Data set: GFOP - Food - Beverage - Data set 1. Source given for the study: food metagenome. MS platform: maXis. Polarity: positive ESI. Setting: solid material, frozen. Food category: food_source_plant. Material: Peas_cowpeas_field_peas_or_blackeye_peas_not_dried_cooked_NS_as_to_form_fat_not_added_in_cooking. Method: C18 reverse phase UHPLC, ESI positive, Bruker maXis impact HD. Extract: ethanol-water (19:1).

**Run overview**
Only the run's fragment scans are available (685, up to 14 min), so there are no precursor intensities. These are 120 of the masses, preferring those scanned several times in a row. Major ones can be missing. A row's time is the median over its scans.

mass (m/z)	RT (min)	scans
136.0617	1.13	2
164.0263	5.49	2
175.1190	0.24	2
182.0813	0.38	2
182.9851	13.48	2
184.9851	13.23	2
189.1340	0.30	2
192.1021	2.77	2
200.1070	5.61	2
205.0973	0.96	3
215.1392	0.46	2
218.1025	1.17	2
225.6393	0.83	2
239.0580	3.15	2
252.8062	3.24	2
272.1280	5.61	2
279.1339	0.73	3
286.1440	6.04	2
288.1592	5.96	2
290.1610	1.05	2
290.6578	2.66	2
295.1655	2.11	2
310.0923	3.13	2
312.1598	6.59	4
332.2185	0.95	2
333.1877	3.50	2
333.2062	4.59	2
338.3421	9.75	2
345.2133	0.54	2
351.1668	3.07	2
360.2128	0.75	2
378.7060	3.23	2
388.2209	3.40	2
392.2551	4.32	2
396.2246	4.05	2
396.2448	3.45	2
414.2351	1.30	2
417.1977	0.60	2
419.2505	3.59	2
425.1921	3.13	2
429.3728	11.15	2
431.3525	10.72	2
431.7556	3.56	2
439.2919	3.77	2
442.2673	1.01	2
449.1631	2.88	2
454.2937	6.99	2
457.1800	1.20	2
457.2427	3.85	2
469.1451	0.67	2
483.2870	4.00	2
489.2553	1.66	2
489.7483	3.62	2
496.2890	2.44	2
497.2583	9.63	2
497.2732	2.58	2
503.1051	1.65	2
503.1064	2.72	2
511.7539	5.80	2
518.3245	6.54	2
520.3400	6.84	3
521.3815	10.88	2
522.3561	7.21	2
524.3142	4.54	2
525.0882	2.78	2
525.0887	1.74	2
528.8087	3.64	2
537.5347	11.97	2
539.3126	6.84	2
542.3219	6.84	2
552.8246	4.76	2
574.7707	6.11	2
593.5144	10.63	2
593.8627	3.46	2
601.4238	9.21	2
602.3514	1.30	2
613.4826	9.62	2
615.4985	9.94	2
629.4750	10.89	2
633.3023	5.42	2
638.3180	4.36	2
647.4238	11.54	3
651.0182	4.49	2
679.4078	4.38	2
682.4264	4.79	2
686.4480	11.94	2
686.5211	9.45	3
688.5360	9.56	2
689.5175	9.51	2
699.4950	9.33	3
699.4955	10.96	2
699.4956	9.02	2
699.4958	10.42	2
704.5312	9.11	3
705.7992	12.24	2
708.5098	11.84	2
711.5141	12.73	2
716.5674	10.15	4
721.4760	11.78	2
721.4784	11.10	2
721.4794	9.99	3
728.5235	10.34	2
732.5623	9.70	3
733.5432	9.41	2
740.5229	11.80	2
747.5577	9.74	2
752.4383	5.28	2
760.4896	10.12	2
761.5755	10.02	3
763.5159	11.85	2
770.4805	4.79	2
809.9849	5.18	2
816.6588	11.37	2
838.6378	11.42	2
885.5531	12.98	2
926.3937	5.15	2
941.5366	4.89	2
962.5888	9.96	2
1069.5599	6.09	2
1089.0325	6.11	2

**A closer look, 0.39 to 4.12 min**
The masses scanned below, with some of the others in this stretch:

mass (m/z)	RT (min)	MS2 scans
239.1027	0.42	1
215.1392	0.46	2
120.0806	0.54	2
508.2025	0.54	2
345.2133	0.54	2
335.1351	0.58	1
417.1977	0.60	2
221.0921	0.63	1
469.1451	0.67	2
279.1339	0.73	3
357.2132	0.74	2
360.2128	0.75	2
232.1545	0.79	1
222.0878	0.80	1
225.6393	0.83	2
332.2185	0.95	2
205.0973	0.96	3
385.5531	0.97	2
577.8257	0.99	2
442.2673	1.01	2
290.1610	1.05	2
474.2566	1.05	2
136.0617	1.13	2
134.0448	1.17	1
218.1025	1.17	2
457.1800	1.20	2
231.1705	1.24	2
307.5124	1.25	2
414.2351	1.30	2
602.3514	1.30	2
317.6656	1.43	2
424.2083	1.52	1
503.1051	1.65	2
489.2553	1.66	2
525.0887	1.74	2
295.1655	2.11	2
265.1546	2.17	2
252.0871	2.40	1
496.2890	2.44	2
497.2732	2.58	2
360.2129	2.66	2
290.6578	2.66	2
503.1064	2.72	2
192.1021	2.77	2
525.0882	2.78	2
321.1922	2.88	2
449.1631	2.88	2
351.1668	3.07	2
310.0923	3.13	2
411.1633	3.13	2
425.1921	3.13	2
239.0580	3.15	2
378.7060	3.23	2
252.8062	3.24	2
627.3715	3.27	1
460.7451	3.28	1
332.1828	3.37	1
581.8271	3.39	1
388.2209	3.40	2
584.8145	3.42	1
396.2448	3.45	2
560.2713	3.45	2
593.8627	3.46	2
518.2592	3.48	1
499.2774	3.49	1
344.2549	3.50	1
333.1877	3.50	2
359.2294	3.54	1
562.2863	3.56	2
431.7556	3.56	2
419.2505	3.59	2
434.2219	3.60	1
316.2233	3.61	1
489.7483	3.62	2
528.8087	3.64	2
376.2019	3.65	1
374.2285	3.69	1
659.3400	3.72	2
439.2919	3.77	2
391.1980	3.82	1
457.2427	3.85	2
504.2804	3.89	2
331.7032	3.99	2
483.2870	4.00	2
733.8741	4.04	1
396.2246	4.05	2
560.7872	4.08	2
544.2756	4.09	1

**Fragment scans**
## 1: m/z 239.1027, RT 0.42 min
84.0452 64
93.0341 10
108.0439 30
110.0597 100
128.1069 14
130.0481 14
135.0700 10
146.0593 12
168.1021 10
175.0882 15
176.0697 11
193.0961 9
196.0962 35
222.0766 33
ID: Tentatively gamma-Glutaminyl-4-hydroxybenzene, NC(CCC(=O)Nc1ccc(O)cc1)C(=O)O or a related isomer (C11H14N2O4, [M+H]+).
Peak formulas, by exact mass:
222.0766 C11H12NO4+ (NH3 lost)
196.0962 C10H14NO3+ (HNCO lost)
176.0697 C10H10NO2+ (CH5NO2 lost)
168.1021 C9H14NO2+ (C2HNO2 lost)
146.0593 C9H8NO+ (C2H7NO3 lost)
110.0597 C6H8NO+
108.0439 C6H6NO+
93.0341 C6H5O+
84.0452 C4H6NO+
Structure candidates for C11H14N2O4 [M+H]+, most likely first:
gamma-Glutaminyl-4-hydroxybenzene, NC(CCC(=O)Nc1ccc(O)cc1)C(=O)O 0.42
2-amino-5-(2-hydroxyanilino)-5-oxopentanoic acid, NC(CCC(=O)Nc1ccccc1O)C(=O)O 0.07
other 0.51

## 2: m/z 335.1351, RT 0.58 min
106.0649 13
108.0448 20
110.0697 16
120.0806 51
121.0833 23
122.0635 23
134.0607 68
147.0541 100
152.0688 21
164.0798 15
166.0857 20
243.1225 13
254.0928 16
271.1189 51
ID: C15H19N4O5+; most likely C15H18N4O5 as [M+H]+. No structure assigned.
Peak formulas, by exact mass:
271.1189 C14H15N4O2+ (CH2O2 + H2O lost)
254.0928 C14H12N3O2+
166.0857 C9H12NO2+
134.0607 C8H8NO+
120.0806 C8H10N+
108.0448 C6H6NO+
106.0649 C7H8N+

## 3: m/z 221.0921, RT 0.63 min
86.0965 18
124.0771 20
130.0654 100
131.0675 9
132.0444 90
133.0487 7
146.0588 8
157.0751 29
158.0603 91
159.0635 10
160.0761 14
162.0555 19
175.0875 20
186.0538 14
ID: [M+H]+ of C11H12N2O3; best candidate, uncertain: Oxindolylalanine, NC(CC1C(=O)Nc2ccccc21)C(=O)O.
Peak formulas, by exact mass:
175.0875 C10H11N2O+ (CH2O2 lost)
162.0555 C9H8NO2+ (C2H5NO lost)
160.0761 C10H10NO+ (CH3NO2 lost)
158.0603 C10H8NO+ (CH5NO2 lost)
157.0751 C10H9N2+ (CH2O2 + H2O lost)
132.0444 C8H6NO+ (C3H7NO2 lost)
130.0654 C9H8N+ (C2H5NO3 lost)
Structure candidates for C11H12N2O3 [M+H]+, most likely first:
Oxindolylalanine, NC(CC1C(=O)Nc2ccccc21)C(=O)O 0.53
2-amino-3-(3-hydroxyindol-3-yl)propanoic acid, NC(CC1(O)C=Nc2ccccc21)C(=O)O 0.03
NC1CC2(O)C(O)c3ccccc3N2C1=O (in silico) 0.03
other 0.41

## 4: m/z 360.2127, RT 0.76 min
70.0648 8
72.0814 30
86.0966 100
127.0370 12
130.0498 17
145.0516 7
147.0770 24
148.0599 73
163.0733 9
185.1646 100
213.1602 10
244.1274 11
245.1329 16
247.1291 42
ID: C16H30N3O6+; most likely C16H29N3O6 as [M+H]+. No structure assigned.
Peak formulas, by exact mass:
247.1291 C10H19N2O5+
213.1602 C11H21N2O2+
185.1646 C10H21N2O+
148.0599 C5H10NO4+
147.0770 C5H11N2O3+
130.0498 C5H8NO3+
127.0370 C4H5N3O2+•
86.0966 C5H12N+
72.0814 C4H10N+
70.0648 C4H8N+
Structure candidates for C16H29N3O6 [M+H]+, most likely first:
Leu-Val-Glu, CC(C)CC(N)C(=O)NC(C(=O)NC(CCC(=O)O)C(=O)O)C(C)C 0.18
Ile-Val-Glu, CCC(C)C(N)C(=O)NC(C(=O)NC(CCC(=O)O)C(=O)O)C(C)C 0.09
Val-Leu-Glu, CC(C)CC(NC(=O)C(N)C(C)C)C(=O)NC(CCC(=O)O)C(=O)O 0.04
other 0.69

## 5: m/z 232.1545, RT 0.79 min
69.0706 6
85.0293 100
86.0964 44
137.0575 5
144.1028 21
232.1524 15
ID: The ion is C11H22NO4+. This scan alone may not settle the call.
Peak formulas, by exact mass:
232.1524 C11H22NO4+ (precursor)
144.1028 C7H14NO2+ (C4H8O2 lost)
86.0964 C5H12N+
85.0293 C4H5O2+
69.0706 C5H9+

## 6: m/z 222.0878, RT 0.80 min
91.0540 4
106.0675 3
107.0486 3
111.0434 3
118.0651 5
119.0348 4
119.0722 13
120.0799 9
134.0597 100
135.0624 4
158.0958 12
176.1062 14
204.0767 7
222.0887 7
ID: C10H12N3O3+; most likely C10H11N3O3 as [M+H]+. No structure assigned.
Peak formulas, by exact mass:
222.0887 C10H12N3O3+ (precursor)
204.0767 C10H10N3O2+ (H2O lost)
134.0597 C8H8NO+ (C2H4N2O2 lost)
120.0799 C8H10N+
119.0722 C8H9N+•
118.0651 C8H8N+

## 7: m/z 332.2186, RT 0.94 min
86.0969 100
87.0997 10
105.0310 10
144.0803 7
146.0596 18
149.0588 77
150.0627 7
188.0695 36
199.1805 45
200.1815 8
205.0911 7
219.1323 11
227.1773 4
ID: C15H30N3O5+; most likely C15H29N3O5 as [M+H]+. No structure assigned.
Peak formulas, by exact mass:
199.1805 C11H23N2O+
146.0596 C9H8NO+
144.0803 C10H10N+
86.0969 C5H12N+
Structure candidates for C15H29N3O5 [M+H]+, most likely first:
Leu-Leu-Ser, CC(C)CC(N)C(=O)NC(CC(C)C)C(=O)NC(CO)C(=O)O 0.08
Ile-Leu-Ser, CCC(C)C(N)C(=O)NC(CC(C)C)C(=O)NC(CO)C(=O)O 0.08
Ile-Ile-Ser, CCC(C)C(N)C(=O)NC(C(=O)NC(CO)C(=O)O)C(C)CC 0.06
Leu-Ser-Leu, CC(C)CC(N)C(=O)NC(CO)C(=O)NC(CC(C)C)C(=O)O 0.06
Leu-Ile-Ser, CCC(C)C(NC(=O)C(N)CC(C)C)C(=O)NC(CO)C(=O)O 0.04
other 0.68

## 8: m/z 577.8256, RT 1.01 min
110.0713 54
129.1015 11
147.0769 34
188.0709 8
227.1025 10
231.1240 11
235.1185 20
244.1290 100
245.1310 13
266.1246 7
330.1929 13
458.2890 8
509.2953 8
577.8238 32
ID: Fragments with one fitting formula: 147.0769 C5H11N2O3+, 110.0713 C5H8N3+. Possible markers: 110.0713 (histidine immonium). No formula scored well. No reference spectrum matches.

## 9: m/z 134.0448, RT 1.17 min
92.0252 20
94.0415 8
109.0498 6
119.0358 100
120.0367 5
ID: Tentative composition C4H8NO4+. This scan alone may not settle the call. Much of the strong signal is not assigned to this ion.

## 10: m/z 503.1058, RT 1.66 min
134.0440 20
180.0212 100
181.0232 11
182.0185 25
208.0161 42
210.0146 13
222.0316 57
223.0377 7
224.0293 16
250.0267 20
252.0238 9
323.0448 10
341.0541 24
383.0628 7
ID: Tentative composition C20H24ClN2O11+.
Peak formulas, by exact mass:
383.0628 C16H16ClN2O7+
341.0541 C14H14ClN2O6+
250.0267 C12H9ClNO3+
222.0316 C11H9ClNO2+
208.0161 C10H7ClNO2+
180.0212 C9H7ClNO+
134.0440 C4H8NO4+

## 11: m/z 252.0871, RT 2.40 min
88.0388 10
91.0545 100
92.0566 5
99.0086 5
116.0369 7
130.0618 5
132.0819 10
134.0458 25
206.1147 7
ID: Ranked ion formulas (unconfirmed): C12H14NO5+, score 0.82. Top candidate: [M+H]+ of C12H13NO5. If C12H14NO5+: fragments: 134.0458 C4H8NO4+, 99.0086 C4H3O3+, 91.0545 C7H7+, 88.0388 C3H6NO2+. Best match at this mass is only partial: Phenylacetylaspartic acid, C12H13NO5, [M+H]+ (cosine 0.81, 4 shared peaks).

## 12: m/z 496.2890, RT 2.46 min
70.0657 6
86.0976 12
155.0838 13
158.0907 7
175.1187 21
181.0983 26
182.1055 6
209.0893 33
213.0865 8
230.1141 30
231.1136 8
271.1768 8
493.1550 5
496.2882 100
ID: C22H38N7O6+; most likely C22H37N7O6 as [M+H]+. No structure assigned. This scan alone may not settle the call.
Peak formulas, by exact mass:
496.2882 C22H38N7O6+ (precursor)
271.1768 C12H23N4O3+
231.1136 C13H15N2O2+
213.0865 C9H13N2O4+
182.1055 C9H14N2O2+•
175.1187 C6H15N4O2+
70.0657 C4H8N+

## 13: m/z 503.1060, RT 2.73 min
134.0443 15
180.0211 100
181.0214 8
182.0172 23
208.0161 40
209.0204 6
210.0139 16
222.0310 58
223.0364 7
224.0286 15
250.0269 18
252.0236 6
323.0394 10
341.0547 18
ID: Tentative composition C20H24ClN2O11+.
Peak formulas, by exact mass:
341.0547 C14H14ClN2O6+
323.0394 C14H11O9+
250.0269 C12H9ClNO3+
222.0310 C11H9ClNO2+
208.0161 C10H7ClNO2+
180.0211 C9H7ClNO+
134.0443 C4H8NO4+

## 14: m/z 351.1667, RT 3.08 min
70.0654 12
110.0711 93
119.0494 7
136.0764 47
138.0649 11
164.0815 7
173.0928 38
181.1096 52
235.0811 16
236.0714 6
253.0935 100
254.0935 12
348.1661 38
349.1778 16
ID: Tentative composition C16H23N4O5+.
Peak formulas, by exact mass:
253.0935 C10H13N4O4+ (C6H10O lost)
236.0714 C15H10NO2+
181.1096 C10H15NO2+•
173.0928 C7H13N2O3+
164.0815 C8H10N3O+
136.0764 C8H10NO+
119.0494 C8H7O+
110.0711 C5H8N3+
70.0654 C4H8N+

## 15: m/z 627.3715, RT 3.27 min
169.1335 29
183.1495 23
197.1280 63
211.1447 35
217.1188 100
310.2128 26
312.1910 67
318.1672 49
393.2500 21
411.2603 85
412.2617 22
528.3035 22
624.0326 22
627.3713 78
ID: Tentatively CCC(C)C(NC(=O)C1CCCN1C(=O)C(N)C(C)C)C(=O)NC(C(=O)N1CCCC1C(=O)NC(C(=O)O)C(C)O)C(C)O or a related isomer (C29H50N6O9, [M+H]+).
Peak formulas, by exact mass:
627.3713 C29H51N6O9+ (precursor)
528.3035 C24H42N5O8+ (C5H9NO lost)
393.2500 C20H33N4O4+
312.1910 C15H26N3O4+
310.2128 C16H28N3O3+
211.1447 C11H19N2O2+
197.1280 C10H17N2O2+
183.1495 C10H19N2O+
169.1335 C9H17N2O+
Structure candidates for C29H50N6O9 [M+H]+, most likely first:
CCC(C)C(NC(=O)C1CCCN1C(=O)C(N)C(C)C)C(=O)NC(C(=O)N1CCCC1C(=O)NC(C(=O)O)C(C)O)C(C)O 0.38
CC(C)CC(NC(=O)C1CCCN1C(=O)C(N)C(C)C)C(=O)NC(C(=O)N1CCCC1C(=O)NC(C(=O)O)C(C)O)C(C)O (in silico) 0.04
other 0.58

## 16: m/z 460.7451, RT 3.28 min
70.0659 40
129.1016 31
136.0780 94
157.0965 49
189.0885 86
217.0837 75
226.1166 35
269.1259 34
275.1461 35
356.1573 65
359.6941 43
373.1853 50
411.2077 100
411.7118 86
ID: No formula scored well. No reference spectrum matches.

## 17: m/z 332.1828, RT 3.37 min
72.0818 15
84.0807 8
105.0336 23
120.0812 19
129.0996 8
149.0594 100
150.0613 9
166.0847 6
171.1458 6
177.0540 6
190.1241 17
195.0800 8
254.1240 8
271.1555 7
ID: Fragments with one fitting formula: 120.0812 C8H10N+, 84.0807 C5H10N+. Possible markers: 120.0812 (phenylalanine immonium). No formula scored well. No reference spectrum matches.

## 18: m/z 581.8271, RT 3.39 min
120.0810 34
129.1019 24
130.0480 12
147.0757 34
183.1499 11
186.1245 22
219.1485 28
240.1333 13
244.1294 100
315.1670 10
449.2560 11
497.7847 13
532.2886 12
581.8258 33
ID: Fragments with one fitting formula: 129.1019 C6H13N2O+, 120.0810 C8H10N+. Possible markers: 120.0810 (phenylalanine immonium). No formula scored well. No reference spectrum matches.

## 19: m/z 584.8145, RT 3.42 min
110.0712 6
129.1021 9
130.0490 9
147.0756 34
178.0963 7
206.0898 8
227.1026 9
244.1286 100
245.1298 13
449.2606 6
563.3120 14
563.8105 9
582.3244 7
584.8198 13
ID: Fragments with one fitting formula: 129.1021 C6H13N2O+, 110.0712 C5H8N3+. No formula scored well. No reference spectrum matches.

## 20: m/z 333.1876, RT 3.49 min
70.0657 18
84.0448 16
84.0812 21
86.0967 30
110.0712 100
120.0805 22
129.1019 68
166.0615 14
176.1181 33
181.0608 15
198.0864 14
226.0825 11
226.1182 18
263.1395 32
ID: Fragments with one fitting formula: 129.1019 C6H13N2O+, 120.0805 C8H10N+, 110.0712 C5H8N3+, 86.0967 C5H12N+, 84.0812 C5H10N+, 84.0448 C4H6NO+, 70.0657 C4H8N+. Possible markers: 120.0805 (phenylalanine immonium), 110.0712 (histidine immonium), 86.0967 (leucine or isoleucine immonium). No formula scored well. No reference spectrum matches.

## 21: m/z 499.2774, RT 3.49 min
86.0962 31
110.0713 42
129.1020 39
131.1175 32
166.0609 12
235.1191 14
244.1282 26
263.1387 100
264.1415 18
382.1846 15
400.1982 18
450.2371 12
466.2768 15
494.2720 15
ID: Fragments with one fitting formula: 129.1020 C6H13N2O+, 110.0713 C5H8N3+, 86.0962 C5H12N+. Possible markers: 110.0713 (histidine immonium), 86.0962 (leucine or isoleucine immonium). No formula scored well. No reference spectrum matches.

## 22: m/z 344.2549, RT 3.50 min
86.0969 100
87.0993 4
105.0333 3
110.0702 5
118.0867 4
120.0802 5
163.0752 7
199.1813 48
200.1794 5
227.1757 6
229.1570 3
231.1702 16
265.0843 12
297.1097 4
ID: C17H34N3O4+; most likely C17H33N3O4 as [M+H]+. No structure assigned.
Peak formulas, by exact mass:
231.1702 C11H23N2O3+
227.1757 C12H23N2O2+
199.1813 C11H23N2O+
163.0752 C10H11O2+
120.0802 C8H10N+
86.0969 C5H12N+
Structure candidates for C17H33N3O4 [M+H]+, most likely first:
Ile-Ile-Val, CCC(C)C(N)C(=O)NC(C(=O)NC(C(=O)O)C(C)C)C(C)CC 0.18
Leu-Ile-Val, CCC(C)C(NC(=O)C(N)CC(C)C)C(=O)NC(C(=O)O)C(C)C 0.07
Ile-Leu-Val, CCC(C)C(N)C(=O)NC(CC(C)C)C(=O)NC(C(=O)O)C(C)C 0.07
Leu-Leu-Val, CC(C)CC(N)C(=O)NC(CC(C)C)C(=O)NC(C(=O)O)C(C)C 0.05
other 0.63

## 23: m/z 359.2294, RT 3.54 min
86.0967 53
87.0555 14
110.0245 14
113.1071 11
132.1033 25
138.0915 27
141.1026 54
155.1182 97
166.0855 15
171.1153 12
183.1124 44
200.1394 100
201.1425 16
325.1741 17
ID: C16H31N4O5+; most likely C16H30N4O5 as [M+H]+. No structure assigned.
Peak formulas, by exact mass:
200.1394 C9H18N3O2+
183.1124 C9H15N2O2+
166.0855 C9H12NO2+
155.1182 C8H15N2O+
141.1026 C7H13N2O+
138.0915 C8H12NO+
113.1071 C6H13N2+
110.0245 C5H4NO2+
87.0555 C3H7N2O+
86.0967 C5H12N+

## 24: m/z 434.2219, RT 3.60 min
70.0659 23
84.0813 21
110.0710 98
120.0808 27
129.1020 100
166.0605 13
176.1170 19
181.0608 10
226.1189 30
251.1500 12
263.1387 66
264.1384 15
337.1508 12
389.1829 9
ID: Fragments with one fitting formula: 166.0605 C7H8N3O2+, 129.1020 C6H13N2O+, 120.0808 C8H10N+, 110.0710 C5H8N3+, 84.0813 C5H10N+. Possible markers: 120.0808 (phenylalanine immonium), 110.0710 (histidine immonium), 84.0813 (lysine or pipecolate immonium). No formula scored well. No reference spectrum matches.

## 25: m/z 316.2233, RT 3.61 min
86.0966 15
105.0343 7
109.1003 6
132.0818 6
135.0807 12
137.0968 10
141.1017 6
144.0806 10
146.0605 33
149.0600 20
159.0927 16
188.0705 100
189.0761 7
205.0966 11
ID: Tentative composition C15H30N3O4+. Much of the strong signal is not assigned to this ion.

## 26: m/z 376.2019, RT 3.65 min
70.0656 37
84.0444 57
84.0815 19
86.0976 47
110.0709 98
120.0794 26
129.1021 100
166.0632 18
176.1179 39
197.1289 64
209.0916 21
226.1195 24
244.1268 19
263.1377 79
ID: Fragments with one fitting formula: 129.1021 C6H13N2O+, 110.0709 C5H8N3+, 84.0444 C4H6NO+, 70.0656 C4H8N+. Possible markers: 110.0709 (histidine immonium), 84.0444 (glutamate or glutamine fragment), 70.0656 (proline immonium). No formula scored well. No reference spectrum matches.

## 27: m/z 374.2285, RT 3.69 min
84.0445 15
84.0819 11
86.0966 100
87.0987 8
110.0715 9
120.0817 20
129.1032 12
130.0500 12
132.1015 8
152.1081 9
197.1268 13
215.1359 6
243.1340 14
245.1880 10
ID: C17H32N3O6+; most likely C17H31N3O6 as [M+H]+. No structure assigned.
Peak formulas, by exact mass:
245.1880 C15H23N3+•
243.1340 C11H19N2O4+
132.1015 C6H14NO2+
130.0500 C5H8NO3+
129.1032 C6H13N2O+
120.0817 C8H10N+
110.0715 C5H8N3+
86.0966 C5H12N+
84.0445 C4H6NO+
Structure candidates for C17H31N3O6 [M+H]+, most likely first:
Ile-Glu-Ile, CCC(C)C(N)C(=O)NC(CCC(=O)O)C(=O)NC(C(=O)O)C(C)CC 0.07
CC(C)CC(NC(=O)C(CC(C)C)NC(=O)CCC(N)C(=O)O)C(=O)O 0.06
CCCCC(NC(=O)C(CC(C)C)NC(=O)CCC(N)C(=O)O)C(=O)O 0.06
Leu-Glu-Ile, CCC(C)C(NC(=O)C(CCC(=O)O)NC(=O)C(N)CC(C)C)C(=O)O 0.04
other 0.77

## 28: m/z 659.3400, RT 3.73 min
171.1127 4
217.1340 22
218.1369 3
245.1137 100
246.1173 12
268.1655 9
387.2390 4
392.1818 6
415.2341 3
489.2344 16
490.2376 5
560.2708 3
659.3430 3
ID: Likely CC(NC(=O)C(N)C(C)C)C(=O)N1CCCC1C(=O)NC(Cc1ccccc1)C(=O)N1CCCC1C(=O)NC(CCC(=O)O)C(=O)O or a close isomer (C32H46N6O9, [M+H]+).
Peak formulas, by exact mass:
659.3430 C32H47N6O9+ (precursor)
489.2344 C24H33N4O7+
392.1818 C19H26N3O6+
268.1655 C13H22N3O3+
217.1340 C13H17N2O+

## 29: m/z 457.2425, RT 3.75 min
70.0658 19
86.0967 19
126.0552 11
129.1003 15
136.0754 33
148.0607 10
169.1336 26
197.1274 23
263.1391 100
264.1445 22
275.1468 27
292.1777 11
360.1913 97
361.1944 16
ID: Fragments with one fitting formula: 169.1336 C9H17N2O+, 148.0607 C5H10NO4+, 136.0754 C8H10NO+, 126.0552 C6H8NO2+, 86.0967 C5H12N+, 70.0658 C4H8N+. Possible markers: 136.0754 (tyrosine immonium), 86.0967 (leucine or isoleucine immonium), 70.0658 (proline immonium). No formula scored well. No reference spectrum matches.

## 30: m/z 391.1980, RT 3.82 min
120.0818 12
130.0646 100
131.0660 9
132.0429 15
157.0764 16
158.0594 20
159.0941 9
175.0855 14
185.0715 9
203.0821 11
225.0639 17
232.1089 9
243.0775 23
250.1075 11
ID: Tentative composition C19H27N4O5+.
Peak formulas, by exact mass:
250.1075 C13H16NO4+
232.1089 C12H14N3O2+
225.0639 C10H11NO5+•
203.0821 C11H11N2O2+
185.0715 C11H9N2O+
158.0594 C10H8NO+
157.0764 C10H9N2+
132.0429 C6H4N4+•
130.0646 C9H8N+

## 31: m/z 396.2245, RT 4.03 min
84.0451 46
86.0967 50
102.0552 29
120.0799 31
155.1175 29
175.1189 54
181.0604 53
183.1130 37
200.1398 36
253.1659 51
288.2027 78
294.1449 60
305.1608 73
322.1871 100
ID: Mass differences fit C3H9NO2 to 305.1608. Fragments with one fitting formula: 102.0552 C4H8NO2+, 86.0967 C5H12N+. Possible markers: 86.0967 (leucine or isoleucine immonium). No formula scored well. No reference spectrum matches.

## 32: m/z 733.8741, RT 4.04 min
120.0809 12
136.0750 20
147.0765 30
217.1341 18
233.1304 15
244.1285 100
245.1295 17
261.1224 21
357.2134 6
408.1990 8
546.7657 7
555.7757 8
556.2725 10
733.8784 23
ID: Fragments with one fitting formula: 147.0765 C5H11N2O3+, 120.0809 C8H10N+. No formula scored well. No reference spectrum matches.

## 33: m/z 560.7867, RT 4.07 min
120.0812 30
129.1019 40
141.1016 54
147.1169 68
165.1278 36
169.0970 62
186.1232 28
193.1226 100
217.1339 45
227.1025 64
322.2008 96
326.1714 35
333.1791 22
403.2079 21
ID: Fragments with one fitting formula: 169.0970 C8H13N2O2+, 165.1278 C11H17O+, 147.1169 C11H15+, 129.1019 C6H13N2O+, 120.0812 C8H10N+. Possible markers: 120.0812 (phenylalanine immonium). No formula scored well. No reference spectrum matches.

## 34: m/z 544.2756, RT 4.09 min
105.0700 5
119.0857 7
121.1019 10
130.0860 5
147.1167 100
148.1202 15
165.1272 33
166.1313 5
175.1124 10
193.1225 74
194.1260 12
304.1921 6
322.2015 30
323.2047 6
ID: Tentative composition C26H42NO11+.
Peak formulas, by exact mass:
322.2015 C18H28NO4+
193.1225 C12H17O2+
175.1124 C12H15O+
165.1272 C11H17O+
147.1167 C11H15+
130.0860 C6H12NO2+
121.1019 C9H13+
119.0857 C9H11+
105.0700 C8H9+

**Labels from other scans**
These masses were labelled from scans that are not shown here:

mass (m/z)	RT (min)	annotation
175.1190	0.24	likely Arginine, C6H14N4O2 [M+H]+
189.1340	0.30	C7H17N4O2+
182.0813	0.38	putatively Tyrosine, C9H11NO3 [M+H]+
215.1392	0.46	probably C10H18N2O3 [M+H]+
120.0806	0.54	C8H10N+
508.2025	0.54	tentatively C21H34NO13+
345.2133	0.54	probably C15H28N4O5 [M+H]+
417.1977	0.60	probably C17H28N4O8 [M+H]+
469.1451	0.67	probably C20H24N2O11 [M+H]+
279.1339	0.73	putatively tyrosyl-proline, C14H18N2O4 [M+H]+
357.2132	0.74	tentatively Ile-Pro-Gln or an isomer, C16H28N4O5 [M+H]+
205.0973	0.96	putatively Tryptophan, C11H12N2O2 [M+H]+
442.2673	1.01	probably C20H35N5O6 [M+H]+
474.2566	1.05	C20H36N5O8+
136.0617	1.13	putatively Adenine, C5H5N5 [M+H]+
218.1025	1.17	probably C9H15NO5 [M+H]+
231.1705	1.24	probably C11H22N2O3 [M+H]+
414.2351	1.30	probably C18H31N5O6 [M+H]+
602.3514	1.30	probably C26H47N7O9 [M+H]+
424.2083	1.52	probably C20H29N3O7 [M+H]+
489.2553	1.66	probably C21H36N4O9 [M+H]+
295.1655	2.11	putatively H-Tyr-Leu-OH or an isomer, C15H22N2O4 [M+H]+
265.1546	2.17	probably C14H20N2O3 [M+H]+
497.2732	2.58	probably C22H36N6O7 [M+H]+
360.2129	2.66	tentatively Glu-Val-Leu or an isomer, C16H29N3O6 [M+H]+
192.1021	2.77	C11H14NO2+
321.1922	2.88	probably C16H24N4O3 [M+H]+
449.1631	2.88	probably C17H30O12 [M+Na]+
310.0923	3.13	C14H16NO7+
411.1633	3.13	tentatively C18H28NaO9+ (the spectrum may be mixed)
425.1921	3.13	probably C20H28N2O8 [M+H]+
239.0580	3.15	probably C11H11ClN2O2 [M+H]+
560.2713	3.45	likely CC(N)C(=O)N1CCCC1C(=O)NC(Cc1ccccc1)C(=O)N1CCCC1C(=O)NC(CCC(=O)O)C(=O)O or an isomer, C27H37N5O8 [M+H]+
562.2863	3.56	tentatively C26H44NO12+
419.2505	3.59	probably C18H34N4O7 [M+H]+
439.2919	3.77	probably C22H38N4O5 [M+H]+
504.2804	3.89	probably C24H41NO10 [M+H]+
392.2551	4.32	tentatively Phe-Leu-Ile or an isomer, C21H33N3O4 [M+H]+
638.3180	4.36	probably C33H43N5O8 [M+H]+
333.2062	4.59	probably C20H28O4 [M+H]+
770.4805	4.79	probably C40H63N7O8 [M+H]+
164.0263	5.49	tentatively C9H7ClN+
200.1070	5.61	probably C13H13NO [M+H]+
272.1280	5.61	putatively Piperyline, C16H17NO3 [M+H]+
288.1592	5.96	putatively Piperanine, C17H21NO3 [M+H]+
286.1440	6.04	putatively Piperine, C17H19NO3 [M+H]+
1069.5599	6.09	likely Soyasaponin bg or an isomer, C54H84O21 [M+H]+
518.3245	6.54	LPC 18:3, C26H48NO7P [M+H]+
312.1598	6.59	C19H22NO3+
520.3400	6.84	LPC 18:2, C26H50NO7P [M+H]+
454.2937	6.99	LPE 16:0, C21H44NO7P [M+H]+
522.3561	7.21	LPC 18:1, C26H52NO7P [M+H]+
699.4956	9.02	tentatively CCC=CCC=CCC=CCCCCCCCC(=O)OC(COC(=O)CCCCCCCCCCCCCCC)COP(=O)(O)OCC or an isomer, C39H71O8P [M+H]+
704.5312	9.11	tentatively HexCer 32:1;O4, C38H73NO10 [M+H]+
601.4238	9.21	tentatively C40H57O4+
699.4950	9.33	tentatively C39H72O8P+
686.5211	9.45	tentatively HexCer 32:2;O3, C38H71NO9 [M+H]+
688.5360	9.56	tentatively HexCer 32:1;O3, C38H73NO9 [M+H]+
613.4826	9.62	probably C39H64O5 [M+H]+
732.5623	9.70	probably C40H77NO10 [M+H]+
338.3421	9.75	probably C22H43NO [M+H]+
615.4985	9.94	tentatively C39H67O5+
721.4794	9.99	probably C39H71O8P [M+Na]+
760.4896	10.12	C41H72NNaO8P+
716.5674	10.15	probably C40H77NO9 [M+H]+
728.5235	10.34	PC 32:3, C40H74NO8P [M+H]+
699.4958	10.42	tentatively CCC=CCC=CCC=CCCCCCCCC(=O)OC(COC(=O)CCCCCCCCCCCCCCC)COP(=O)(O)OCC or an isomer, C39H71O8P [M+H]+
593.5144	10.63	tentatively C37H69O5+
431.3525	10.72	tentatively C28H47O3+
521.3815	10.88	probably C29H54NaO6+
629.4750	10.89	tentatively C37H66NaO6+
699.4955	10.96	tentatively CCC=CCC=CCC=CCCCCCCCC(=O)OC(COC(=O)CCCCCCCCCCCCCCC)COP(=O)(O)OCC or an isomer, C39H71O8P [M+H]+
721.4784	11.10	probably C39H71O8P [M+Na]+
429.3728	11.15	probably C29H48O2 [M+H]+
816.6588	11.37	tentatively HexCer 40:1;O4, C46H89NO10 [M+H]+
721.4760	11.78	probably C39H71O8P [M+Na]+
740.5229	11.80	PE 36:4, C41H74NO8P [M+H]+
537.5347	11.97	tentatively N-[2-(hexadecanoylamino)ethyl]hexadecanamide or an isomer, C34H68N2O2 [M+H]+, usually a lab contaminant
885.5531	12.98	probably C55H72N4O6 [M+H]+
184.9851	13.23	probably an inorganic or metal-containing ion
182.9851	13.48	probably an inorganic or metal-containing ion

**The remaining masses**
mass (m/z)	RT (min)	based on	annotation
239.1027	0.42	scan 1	tentatively gamma-Glutaminyl-4-hydroxybenzene or an isomer, C11H14N2O4 [M+H]+
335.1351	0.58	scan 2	probably C15H18N4O5 [M+H]+
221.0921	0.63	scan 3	tentatively Oxindolylalanine, C11H12N2O3 [M+H]+
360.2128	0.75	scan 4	probably C16H29N3O6 [M+H]+
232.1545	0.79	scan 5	probably C11H22NO4+
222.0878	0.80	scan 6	probably C10H11N3O3 [M+H]+
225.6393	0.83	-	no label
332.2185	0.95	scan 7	probably C15H29N3O5 [M+H]+
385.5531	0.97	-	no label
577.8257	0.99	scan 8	no label
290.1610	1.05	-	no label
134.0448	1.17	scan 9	tentatively C4H8NO4+ (the spectrum may be mixed)
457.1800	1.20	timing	probably [2M+Na]+ of the molecule that gives 218.1025 (C9H15NO5)
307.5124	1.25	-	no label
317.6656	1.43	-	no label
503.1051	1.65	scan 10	tentatively C20H24ClN2O11+
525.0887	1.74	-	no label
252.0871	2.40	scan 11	no label
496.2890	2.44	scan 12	probably C22H37N7O6 [M+H]+
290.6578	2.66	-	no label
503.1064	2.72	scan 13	tentatively C20H24ClN2O11+
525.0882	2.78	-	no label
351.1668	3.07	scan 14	tentatively C16H23N4O5+
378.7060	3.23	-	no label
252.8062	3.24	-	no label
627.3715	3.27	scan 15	tentatively CCC(C)C(NC(=O)C1CCCN1C(=O)C(N)C(C)C)C(=O)NC(C(=O)N1CCCC1C(=O)NC(C(=O)O)C(C)O)C(C)O or an isomer, C29H50N6O9 [M+H]+
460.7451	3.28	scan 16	no label
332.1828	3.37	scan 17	no label
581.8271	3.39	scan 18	no label
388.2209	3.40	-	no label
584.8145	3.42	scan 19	no label
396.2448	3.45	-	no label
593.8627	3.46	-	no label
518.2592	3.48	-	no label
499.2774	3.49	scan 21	no label
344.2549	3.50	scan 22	probably C17H33N3O4 [M+H]+
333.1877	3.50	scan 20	no label
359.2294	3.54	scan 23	probably C16H30N4O5 [M+H]+
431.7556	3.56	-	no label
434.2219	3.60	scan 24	no label
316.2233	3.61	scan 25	tentatively C15H30N3O4+ (the spectrum may be mixed)
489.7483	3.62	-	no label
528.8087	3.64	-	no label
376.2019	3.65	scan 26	no label
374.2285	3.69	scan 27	probably C17H31N3O6 [M+H]+
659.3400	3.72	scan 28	likely CC(NC(=O)C(N)C(C)C)C(=O)N1CCCC1C(=O)NC(Cc1ccccc1)C(=O)N1CCCC1C(=O)NC(CCC(=O)O)C(=O)O or an isomer, C32H46N6O9 [M+H]+
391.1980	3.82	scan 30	tentatively C19H27N4O5+
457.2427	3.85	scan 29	no label
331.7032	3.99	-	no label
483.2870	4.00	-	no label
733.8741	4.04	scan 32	no label
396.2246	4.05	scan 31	no label
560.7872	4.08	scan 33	no label
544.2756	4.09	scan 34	tentatively C26H42NO11+
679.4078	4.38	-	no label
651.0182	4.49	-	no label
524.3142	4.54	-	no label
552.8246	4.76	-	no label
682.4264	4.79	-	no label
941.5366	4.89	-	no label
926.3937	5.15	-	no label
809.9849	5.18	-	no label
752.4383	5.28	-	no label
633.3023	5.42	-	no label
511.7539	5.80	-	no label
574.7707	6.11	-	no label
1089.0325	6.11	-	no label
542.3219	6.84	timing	probably [M+Na]+ of the molecule that gives 520.3400 (LPC 18:2)
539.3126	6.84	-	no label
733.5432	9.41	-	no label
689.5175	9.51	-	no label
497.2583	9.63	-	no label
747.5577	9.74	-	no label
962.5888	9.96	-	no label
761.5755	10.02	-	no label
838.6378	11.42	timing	probably [M+Na]+ of the molecule that gives 816.6588 (tentatively HexCer 40:1;O4)
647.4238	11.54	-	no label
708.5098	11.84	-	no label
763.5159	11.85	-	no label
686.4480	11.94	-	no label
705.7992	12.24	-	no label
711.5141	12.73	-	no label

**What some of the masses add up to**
- At 1.17 min, 2 masses probably come from one molecule, C9H15NO5: 218.1025 [M+H]+ and 457.1800 [2M+Na]+.
- At 6.84 min, 2 masses probably come from one molecule, LPC 18:2 (C26H50NO7P): 520.3400 [M+H]+ and 542.3219 [M+Na]+.
- At 11.37 min, 2 masses probably come from one molecule, tentatively HexCer 40:1;O4 (C46H89NO10): 816.6588 [M+H]+ and 838.6378 [M+Na]+.